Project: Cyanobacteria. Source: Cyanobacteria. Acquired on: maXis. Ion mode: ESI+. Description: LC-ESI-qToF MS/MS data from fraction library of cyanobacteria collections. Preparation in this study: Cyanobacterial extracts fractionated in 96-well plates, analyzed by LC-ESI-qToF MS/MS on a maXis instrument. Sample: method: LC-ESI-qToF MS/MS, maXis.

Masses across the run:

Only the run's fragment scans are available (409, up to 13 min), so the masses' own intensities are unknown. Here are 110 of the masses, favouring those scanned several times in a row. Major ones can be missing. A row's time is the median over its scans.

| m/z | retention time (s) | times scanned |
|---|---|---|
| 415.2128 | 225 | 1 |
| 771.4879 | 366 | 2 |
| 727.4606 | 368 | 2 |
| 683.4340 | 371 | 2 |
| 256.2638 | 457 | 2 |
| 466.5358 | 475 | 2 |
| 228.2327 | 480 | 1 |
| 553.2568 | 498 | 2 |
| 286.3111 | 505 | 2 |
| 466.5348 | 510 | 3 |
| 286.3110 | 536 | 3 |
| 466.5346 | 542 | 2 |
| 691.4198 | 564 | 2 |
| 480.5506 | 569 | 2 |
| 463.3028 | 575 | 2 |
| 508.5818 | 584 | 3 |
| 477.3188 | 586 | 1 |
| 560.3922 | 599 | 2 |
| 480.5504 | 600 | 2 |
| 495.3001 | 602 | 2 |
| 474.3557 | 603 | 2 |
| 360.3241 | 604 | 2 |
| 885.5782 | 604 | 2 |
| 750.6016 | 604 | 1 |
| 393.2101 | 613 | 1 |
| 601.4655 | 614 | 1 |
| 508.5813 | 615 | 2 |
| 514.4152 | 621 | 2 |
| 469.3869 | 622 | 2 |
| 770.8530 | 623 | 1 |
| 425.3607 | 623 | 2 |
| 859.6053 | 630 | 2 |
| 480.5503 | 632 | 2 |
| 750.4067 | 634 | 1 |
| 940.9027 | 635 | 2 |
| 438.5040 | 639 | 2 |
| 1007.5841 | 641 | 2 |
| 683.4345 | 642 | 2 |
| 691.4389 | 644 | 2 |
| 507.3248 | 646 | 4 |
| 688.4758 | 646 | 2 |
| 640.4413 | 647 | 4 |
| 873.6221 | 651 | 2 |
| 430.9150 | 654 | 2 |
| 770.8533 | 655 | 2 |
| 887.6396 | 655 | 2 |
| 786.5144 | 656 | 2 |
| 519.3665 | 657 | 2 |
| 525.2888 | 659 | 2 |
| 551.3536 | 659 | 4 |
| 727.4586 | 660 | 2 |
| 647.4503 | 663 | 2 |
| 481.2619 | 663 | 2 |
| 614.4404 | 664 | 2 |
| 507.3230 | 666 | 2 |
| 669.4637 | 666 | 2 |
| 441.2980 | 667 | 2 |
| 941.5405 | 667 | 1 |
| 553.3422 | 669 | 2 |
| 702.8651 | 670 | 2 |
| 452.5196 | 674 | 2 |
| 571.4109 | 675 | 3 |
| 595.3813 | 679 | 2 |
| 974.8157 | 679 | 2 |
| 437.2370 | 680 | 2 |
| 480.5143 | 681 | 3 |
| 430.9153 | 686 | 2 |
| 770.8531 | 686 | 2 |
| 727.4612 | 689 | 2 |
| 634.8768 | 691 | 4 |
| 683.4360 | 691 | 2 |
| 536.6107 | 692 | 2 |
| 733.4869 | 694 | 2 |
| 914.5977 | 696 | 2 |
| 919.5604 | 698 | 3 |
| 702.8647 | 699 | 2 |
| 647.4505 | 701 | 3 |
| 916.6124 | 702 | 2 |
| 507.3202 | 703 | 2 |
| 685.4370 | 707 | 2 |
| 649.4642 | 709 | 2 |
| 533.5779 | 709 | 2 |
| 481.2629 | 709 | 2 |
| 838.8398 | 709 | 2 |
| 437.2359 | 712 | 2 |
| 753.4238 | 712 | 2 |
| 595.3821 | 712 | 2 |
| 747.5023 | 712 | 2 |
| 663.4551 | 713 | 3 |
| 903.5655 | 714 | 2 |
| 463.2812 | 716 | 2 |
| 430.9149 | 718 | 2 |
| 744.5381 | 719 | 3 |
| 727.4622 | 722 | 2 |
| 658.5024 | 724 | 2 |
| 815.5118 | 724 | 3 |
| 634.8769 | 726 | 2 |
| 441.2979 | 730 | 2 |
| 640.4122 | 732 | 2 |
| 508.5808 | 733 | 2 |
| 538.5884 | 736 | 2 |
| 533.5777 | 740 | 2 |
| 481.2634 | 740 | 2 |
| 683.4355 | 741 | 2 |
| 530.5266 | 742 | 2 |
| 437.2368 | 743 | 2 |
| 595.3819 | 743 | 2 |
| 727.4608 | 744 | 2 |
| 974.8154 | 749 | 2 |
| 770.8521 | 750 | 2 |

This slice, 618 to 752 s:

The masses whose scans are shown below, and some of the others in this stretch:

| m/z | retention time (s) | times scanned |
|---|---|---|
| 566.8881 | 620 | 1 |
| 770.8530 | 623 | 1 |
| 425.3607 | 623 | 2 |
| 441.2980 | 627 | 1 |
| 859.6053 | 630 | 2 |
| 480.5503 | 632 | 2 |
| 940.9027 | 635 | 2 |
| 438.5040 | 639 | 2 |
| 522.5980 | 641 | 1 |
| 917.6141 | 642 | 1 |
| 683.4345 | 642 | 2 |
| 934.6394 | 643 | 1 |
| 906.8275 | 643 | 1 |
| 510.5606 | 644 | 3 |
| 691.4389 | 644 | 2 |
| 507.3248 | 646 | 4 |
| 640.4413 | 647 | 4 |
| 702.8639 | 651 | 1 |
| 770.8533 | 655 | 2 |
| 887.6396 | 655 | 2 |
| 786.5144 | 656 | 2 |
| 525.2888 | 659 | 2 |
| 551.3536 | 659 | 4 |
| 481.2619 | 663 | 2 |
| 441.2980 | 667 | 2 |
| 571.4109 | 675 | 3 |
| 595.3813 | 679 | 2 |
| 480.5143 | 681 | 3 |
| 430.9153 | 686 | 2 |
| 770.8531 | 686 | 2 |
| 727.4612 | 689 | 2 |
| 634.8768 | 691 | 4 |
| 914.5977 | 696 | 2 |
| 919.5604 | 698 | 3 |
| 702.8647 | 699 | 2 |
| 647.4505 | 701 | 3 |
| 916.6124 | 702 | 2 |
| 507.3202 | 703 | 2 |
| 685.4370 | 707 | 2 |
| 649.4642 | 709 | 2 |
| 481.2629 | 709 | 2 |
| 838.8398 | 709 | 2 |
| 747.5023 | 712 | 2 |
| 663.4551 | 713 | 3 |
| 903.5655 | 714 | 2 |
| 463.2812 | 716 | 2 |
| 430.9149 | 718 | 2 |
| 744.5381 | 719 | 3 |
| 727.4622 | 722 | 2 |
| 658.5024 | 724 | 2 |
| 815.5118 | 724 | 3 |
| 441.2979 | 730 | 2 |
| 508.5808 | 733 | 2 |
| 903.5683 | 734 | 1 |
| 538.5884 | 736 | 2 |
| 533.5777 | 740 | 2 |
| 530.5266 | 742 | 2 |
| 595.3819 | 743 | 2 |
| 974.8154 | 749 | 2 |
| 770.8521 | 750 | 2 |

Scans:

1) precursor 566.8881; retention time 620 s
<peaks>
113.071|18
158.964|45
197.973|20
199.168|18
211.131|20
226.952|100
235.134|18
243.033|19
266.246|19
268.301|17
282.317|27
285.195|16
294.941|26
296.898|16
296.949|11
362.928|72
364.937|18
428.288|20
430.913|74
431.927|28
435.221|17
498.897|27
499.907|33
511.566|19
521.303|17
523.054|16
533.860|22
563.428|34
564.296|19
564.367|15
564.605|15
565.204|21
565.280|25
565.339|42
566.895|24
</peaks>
Reads as salt cluster ion. A better scan would help confirm this. Estimated probability 0.71.

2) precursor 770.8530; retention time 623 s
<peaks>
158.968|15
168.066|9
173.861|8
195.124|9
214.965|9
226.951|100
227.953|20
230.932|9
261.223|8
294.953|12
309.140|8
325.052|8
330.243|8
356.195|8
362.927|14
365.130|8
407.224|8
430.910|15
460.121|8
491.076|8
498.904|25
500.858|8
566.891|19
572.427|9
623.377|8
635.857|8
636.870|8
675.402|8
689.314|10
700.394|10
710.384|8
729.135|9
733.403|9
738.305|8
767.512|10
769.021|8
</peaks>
Reads as salt cluster ion. A better scan would help confirm this. Estimated probability 0.88.

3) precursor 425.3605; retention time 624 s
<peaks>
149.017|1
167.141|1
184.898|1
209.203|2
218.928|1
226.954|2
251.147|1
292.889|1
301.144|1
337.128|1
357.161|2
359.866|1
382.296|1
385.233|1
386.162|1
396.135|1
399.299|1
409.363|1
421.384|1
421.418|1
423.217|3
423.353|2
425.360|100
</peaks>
Composition C24H50NaO4+; not identified further. Another ion of the same compound would help confirm this.

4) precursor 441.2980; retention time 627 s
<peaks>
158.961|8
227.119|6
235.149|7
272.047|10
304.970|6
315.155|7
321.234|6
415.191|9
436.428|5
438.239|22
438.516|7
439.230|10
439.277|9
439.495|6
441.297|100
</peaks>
Best ion formula, uncertain: C26H42NaO4+. A better scan would help confirm this.

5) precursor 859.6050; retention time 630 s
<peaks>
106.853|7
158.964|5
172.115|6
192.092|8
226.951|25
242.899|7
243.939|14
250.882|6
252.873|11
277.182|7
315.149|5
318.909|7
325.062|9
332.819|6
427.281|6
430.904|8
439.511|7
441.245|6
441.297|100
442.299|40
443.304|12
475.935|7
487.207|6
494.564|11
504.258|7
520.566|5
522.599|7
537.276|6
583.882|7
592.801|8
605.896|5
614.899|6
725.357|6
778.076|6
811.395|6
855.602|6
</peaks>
Composition C52H84NaO8+; not identified further. A better scan would help confirm this.

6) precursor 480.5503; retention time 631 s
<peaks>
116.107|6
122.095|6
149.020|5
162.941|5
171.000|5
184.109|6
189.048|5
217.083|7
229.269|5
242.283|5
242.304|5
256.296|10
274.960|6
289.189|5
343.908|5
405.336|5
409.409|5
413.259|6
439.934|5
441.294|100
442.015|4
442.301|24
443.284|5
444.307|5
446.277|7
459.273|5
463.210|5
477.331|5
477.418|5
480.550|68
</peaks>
Best ion formula, uncertain: C33H70N+. A better scan would help confirm this. Some main peaks are unassigned, so the spectrum may be mixed.

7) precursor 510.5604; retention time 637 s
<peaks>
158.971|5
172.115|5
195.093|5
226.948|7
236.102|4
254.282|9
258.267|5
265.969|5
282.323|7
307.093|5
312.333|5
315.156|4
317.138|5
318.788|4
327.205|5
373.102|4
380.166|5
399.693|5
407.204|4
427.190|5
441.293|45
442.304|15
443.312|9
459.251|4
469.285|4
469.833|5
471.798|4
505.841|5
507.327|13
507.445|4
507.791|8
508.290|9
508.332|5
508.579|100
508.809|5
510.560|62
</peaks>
Best ion formula, uncertain: C34H72NO+. A better scan would help confirm this. Some main peaks are unassigned, so the spectrum may be mixed.

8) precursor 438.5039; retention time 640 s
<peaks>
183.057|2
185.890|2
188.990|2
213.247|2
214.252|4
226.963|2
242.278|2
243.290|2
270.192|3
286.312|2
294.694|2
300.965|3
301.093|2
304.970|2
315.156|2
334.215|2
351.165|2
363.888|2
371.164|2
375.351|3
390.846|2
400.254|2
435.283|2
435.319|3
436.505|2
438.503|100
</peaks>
Best ion formula, uncertain: C30H64N+.

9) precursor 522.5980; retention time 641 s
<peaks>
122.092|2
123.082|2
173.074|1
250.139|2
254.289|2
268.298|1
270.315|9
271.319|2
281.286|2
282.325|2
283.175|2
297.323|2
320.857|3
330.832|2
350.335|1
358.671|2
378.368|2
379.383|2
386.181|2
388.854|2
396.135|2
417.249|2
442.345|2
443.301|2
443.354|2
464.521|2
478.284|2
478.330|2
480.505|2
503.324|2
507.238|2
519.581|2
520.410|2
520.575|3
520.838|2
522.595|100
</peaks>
Best ion formula, uncertain: C36H76N+.

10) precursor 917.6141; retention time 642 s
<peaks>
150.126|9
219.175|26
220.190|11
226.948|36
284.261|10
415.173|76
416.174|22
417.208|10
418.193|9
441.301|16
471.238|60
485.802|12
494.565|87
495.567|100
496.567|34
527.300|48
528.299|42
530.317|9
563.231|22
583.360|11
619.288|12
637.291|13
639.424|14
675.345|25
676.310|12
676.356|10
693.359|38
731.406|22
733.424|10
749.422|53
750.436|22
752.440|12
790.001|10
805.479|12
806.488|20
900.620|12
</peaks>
Best ion formula, uncertain: C56H85O10+. A better scan would help confirm this. Estimated probability 0.77.
Peak assignments: 219.175 = C15H23O+; 471.238 = C27H35O7+; 527.300 = C31H43O7+; 563.231 = C32H35O9+; 583.360 = C35H51O7+; 619.288 = C36H43O9+; 639.424 = C39H59O7+; 675.345 = C40H51O9+; 693.359 = C40H53O10+; 733.424 = C44H61O9+ loss of C12H24O; 749.422 = C44H61O10+ loss of C12H24; 805.479 = C48H69O10+ loss of C8H16

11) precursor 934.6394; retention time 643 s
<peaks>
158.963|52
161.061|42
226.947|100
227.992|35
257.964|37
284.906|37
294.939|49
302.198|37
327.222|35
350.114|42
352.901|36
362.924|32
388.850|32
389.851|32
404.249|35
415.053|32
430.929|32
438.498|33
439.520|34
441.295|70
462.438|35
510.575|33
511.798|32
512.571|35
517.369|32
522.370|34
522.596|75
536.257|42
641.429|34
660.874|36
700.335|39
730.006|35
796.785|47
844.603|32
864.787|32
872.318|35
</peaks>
Best ion formula, uncertain: C56H88NO10+. Another ion of the same compound would help confirm this. Some main peaks are unassigned, so the spectrum may be mixed.

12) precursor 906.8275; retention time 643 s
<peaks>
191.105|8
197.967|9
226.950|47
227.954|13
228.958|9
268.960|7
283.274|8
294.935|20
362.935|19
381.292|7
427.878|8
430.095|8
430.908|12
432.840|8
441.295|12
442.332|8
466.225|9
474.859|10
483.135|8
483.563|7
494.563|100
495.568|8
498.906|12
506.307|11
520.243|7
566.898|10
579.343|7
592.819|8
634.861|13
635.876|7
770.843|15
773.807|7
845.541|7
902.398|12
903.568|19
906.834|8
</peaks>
Reads as salt cluster ion. A better scan would help confirm this. Estimated probability 0.88.

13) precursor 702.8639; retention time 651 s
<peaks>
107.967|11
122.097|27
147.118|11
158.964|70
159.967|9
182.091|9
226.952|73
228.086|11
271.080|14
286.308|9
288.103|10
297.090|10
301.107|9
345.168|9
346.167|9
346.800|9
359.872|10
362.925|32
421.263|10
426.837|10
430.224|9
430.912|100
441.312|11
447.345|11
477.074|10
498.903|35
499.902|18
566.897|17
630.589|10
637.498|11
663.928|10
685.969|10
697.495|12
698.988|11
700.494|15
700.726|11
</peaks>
Reads as salt cluster ion. A better scan would help confirm this. Estimated probability 0.88.

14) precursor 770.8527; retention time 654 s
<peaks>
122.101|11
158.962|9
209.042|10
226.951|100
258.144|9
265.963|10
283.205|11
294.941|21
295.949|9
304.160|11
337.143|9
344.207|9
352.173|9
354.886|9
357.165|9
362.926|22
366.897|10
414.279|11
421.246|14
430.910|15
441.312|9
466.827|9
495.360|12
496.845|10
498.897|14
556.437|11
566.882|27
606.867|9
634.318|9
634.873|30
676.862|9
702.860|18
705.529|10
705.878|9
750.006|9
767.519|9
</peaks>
Reads as salt cluster ion. A better scan would help confirm this. Estimated probability 0.88.

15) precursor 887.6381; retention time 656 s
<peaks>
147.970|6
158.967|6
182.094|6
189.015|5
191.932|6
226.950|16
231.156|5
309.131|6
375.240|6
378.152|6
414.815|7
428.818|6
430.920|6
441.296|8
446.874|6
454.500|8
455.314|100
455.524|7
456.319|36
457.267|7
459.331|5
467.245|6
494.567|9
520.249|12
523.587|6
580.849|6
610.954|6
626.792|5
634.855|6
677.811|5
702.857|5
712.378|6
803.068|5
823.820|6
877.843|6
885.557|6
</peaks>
Best ion formula, uncertain: C54H88NaO8+. A better scan would help confirm this. Estimated probability 0.87.
Peak assignments: 189.015 = C8H6NaO4+; 457.267 = C29H38NaO3+; 523.587 = C36H75O+

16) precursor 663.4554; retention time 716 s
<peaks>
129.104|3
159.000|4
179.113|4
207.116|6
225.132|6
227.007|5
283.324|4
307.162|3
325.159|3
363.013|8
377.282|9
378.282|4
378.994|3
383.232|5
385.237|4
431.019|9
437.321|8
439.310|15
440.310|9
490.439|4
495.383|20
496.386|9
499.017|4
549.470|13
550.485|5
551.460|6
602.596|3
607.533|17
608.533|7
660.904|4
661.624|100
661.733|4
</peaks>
Best ion formula, uncertain: C42H64O4P+. A better scan would help confirm this.

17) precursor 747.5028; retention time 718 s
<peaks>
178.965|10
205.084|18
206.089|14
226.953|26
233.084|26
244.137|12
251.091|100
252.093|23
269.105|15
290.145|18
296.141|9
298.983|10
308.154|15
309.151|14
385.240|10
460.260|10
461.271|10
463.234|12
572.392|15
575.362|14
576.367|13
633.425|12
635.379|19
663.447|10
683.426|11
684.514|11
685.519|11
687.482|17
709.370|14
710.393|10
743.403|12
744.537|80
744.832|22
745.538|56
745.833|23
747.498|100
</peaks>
Best ion formula, uncertain: C41H72NaO10+.

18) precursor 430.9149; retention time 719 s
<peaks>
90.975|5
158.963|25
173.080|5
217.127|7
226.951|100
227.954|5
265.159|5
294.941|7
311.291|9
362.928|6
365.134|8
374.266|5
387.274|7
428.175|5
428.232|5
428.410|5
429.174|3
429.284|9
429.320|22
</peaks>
Reads as salt cluster ion. Estimated probability 0.80.

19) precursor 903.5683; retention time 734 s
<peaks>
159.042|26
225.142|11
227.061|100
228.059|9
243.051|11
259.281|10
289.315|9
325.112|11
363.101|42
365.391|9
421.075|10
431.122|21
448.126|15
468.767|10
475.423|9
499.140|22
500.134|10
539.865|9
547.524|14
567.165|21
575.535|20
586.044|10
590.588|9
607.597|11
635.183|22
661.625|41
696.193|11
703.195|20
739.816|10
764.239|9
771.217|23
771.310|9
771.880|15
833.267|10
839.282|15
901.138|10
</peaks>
C55H75N4O7+; most likely C55H74N4O7 as [M+H]+. No structure assigned. Estimated probability 0.76. Class: Tetrapyrroles and derivatives. A better scan would help confirm this.
Possible structures for C55H74N4O7 [M+H]+ (probability): C=Cc1c(C)c2cc3nc(c4c5nc(cc6[nH]c(cc1[nH]2)c(C)c6CC)C(C)=C5C(=O)OC4(O)C(=O)OC)C(CCC(=O)OCC=C(C)CCCC(C)CCCC(C)CCCC(C)C)C3C: 0.09; CCC1=C(C)C2=NC1=CC1=C(C)C3=C(O)C(O)(C(=O)OC)C(=C4NC(=CC5=NC(=C2)C(C(C)=O)=C5C)C(C)C4CCC(=O)OCC=C(C)CCCC(C)CCCC(C)CCCC(C)C)C3=N1: 0.03; other: 0.88
Peak assignments: 159.042 = C5H7N2O4+; 225.142 = C8H21N2O5+; 228.059 = C8H10N3O5+; 325.112 = C13H17N4O6+; 365.391 = C24H49N2+; 448.126 = C27H18N3O4+

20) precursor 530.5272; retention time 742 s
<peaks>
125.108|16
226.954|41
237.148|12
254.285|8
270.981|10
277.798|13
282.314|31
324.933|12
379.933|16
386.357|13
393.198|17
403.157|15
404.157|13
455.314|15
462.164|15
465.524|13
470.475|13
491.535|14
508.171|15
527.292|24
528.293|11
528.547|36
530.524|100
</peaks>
Best ion formula, uncertain: C34H69NNaO+. Another ion of the same compound would help confirm this.

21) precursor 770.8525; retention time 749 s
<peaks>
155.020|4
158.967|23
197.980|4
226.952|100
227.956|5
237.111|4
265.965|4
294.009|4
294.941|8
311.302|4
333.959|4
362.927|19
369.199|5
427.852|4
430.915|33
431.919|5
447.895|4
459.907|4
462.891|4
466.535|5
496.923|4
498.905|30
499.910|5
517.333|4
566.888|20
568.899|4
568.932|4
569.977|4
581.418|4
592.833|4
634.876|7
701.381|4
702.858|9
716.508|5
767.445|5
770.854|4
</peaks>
Reads as salt cluster ion. Estimated probability 0.90.

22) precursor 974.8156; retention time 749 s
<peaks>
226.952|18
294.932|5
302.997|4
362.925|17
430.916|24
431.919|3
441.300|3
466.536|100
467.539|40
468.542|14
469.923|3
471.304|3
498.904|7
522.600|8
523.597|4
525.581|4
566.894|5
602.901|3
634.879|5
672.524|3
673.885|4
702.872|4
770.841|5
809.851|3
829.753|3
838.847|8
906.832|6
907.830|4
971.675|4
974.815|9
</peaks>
Best ion formula, uncertain: C63H108NO6+. A better scan would help confirm this. Some main peaks are unassigned, so the spectrum may be mixed.

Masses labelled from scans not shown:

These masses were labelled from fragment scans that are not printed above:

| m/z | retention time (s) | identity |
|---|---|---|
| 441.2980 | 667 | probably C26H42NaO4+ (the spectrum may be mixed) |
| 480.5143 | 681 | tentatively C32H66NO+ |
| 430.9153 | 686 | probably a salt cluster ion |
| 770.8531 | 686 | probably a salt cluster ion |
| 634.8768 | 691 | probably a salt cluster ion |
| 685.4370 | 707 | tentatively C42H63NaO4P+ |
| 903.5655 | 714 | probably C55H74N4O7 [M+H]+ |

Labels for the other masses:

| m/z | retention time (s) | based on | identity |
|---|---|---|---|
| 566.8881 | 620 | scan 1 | probably a salt cluster ion |
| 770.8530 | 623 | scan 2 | probably a salt cluster ion |
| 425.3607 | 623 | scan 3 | probably C24H50NaO4+ |
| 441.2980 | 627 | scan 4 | tentatively C26H42NaO4+ |
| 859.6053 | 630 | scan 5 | probably C52H84NaO8+ |
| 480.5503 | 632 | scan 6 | tentatively C33H70N+ (the spectrum may be mixed) |
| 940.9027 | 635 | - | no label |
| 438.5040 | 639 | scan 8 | tentatively C30H64N+ |
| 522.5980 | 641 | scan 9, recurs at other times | tentatively C36H76N+ (perhaps background, or a peak's tail) |
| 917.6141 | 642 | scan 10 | tentatively C56H85O10+ |
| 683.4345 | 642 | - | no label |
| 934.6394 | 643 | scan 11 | tentatively C56H88NO10+ (the spectrum may be mixed) |
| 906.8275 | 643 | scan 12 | probably a salt cluster ion |
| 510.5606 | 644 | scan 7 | tentatively C34H72NO+ (the spectrum may be mixed) |
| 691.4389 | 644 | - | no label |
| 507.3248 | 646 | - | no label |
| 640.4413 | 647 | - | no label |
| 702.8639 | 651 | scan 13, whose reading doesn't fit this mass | no label |
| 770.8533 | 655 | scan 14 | probably a salt cluster ion |
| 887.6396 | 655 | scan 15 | tentatively C54H88NaO8+ |
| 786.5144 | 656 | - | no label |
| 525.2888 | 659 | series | probably a PEG-type polymer or detergent, one of a series with steps of C2H4O |
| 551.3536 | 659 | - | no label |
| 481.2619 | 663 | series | probably a PEG-type polymer or detergent, one of a series with steps of C2H4O |
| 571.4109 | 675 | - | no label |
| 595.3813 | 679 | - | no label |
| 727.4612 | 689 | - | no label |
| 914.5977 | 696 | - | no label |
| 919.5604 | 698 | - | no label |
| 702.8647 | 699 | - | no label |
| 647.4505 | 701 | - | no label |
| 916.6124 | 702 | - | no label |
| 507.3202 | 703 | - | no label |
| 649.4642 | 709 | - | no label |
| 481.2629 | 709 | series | probably a PEG-type polymer or detergent, one of a series with steps of C2H4O |
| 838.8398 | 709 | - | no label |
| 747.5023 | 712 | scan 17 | tentatively C41H72NaO10+ |
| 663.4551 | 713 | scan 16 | tentatively C42H64O4P+ |
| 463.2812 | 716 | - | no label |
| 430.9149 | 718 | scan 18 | probably a salt cluster ion |
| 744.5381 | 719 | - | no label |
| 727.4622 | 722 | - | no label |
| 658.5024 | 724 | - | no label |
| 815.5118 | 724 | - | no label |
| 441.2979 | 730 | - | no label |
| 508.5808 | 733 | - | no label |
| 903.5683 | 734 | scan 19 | probably C55H74N4O7 [M+H]+ |
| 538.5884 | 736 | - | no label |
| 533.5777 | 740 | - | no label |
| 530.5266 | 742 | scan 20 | tentatively C34H69NNaO+ |
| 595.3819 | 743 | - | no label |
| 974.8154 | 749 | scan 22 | tentatively C63H108NO6+ (the spectrum may be mixed) |
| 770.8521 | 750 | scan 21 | probably a salt cluster ion |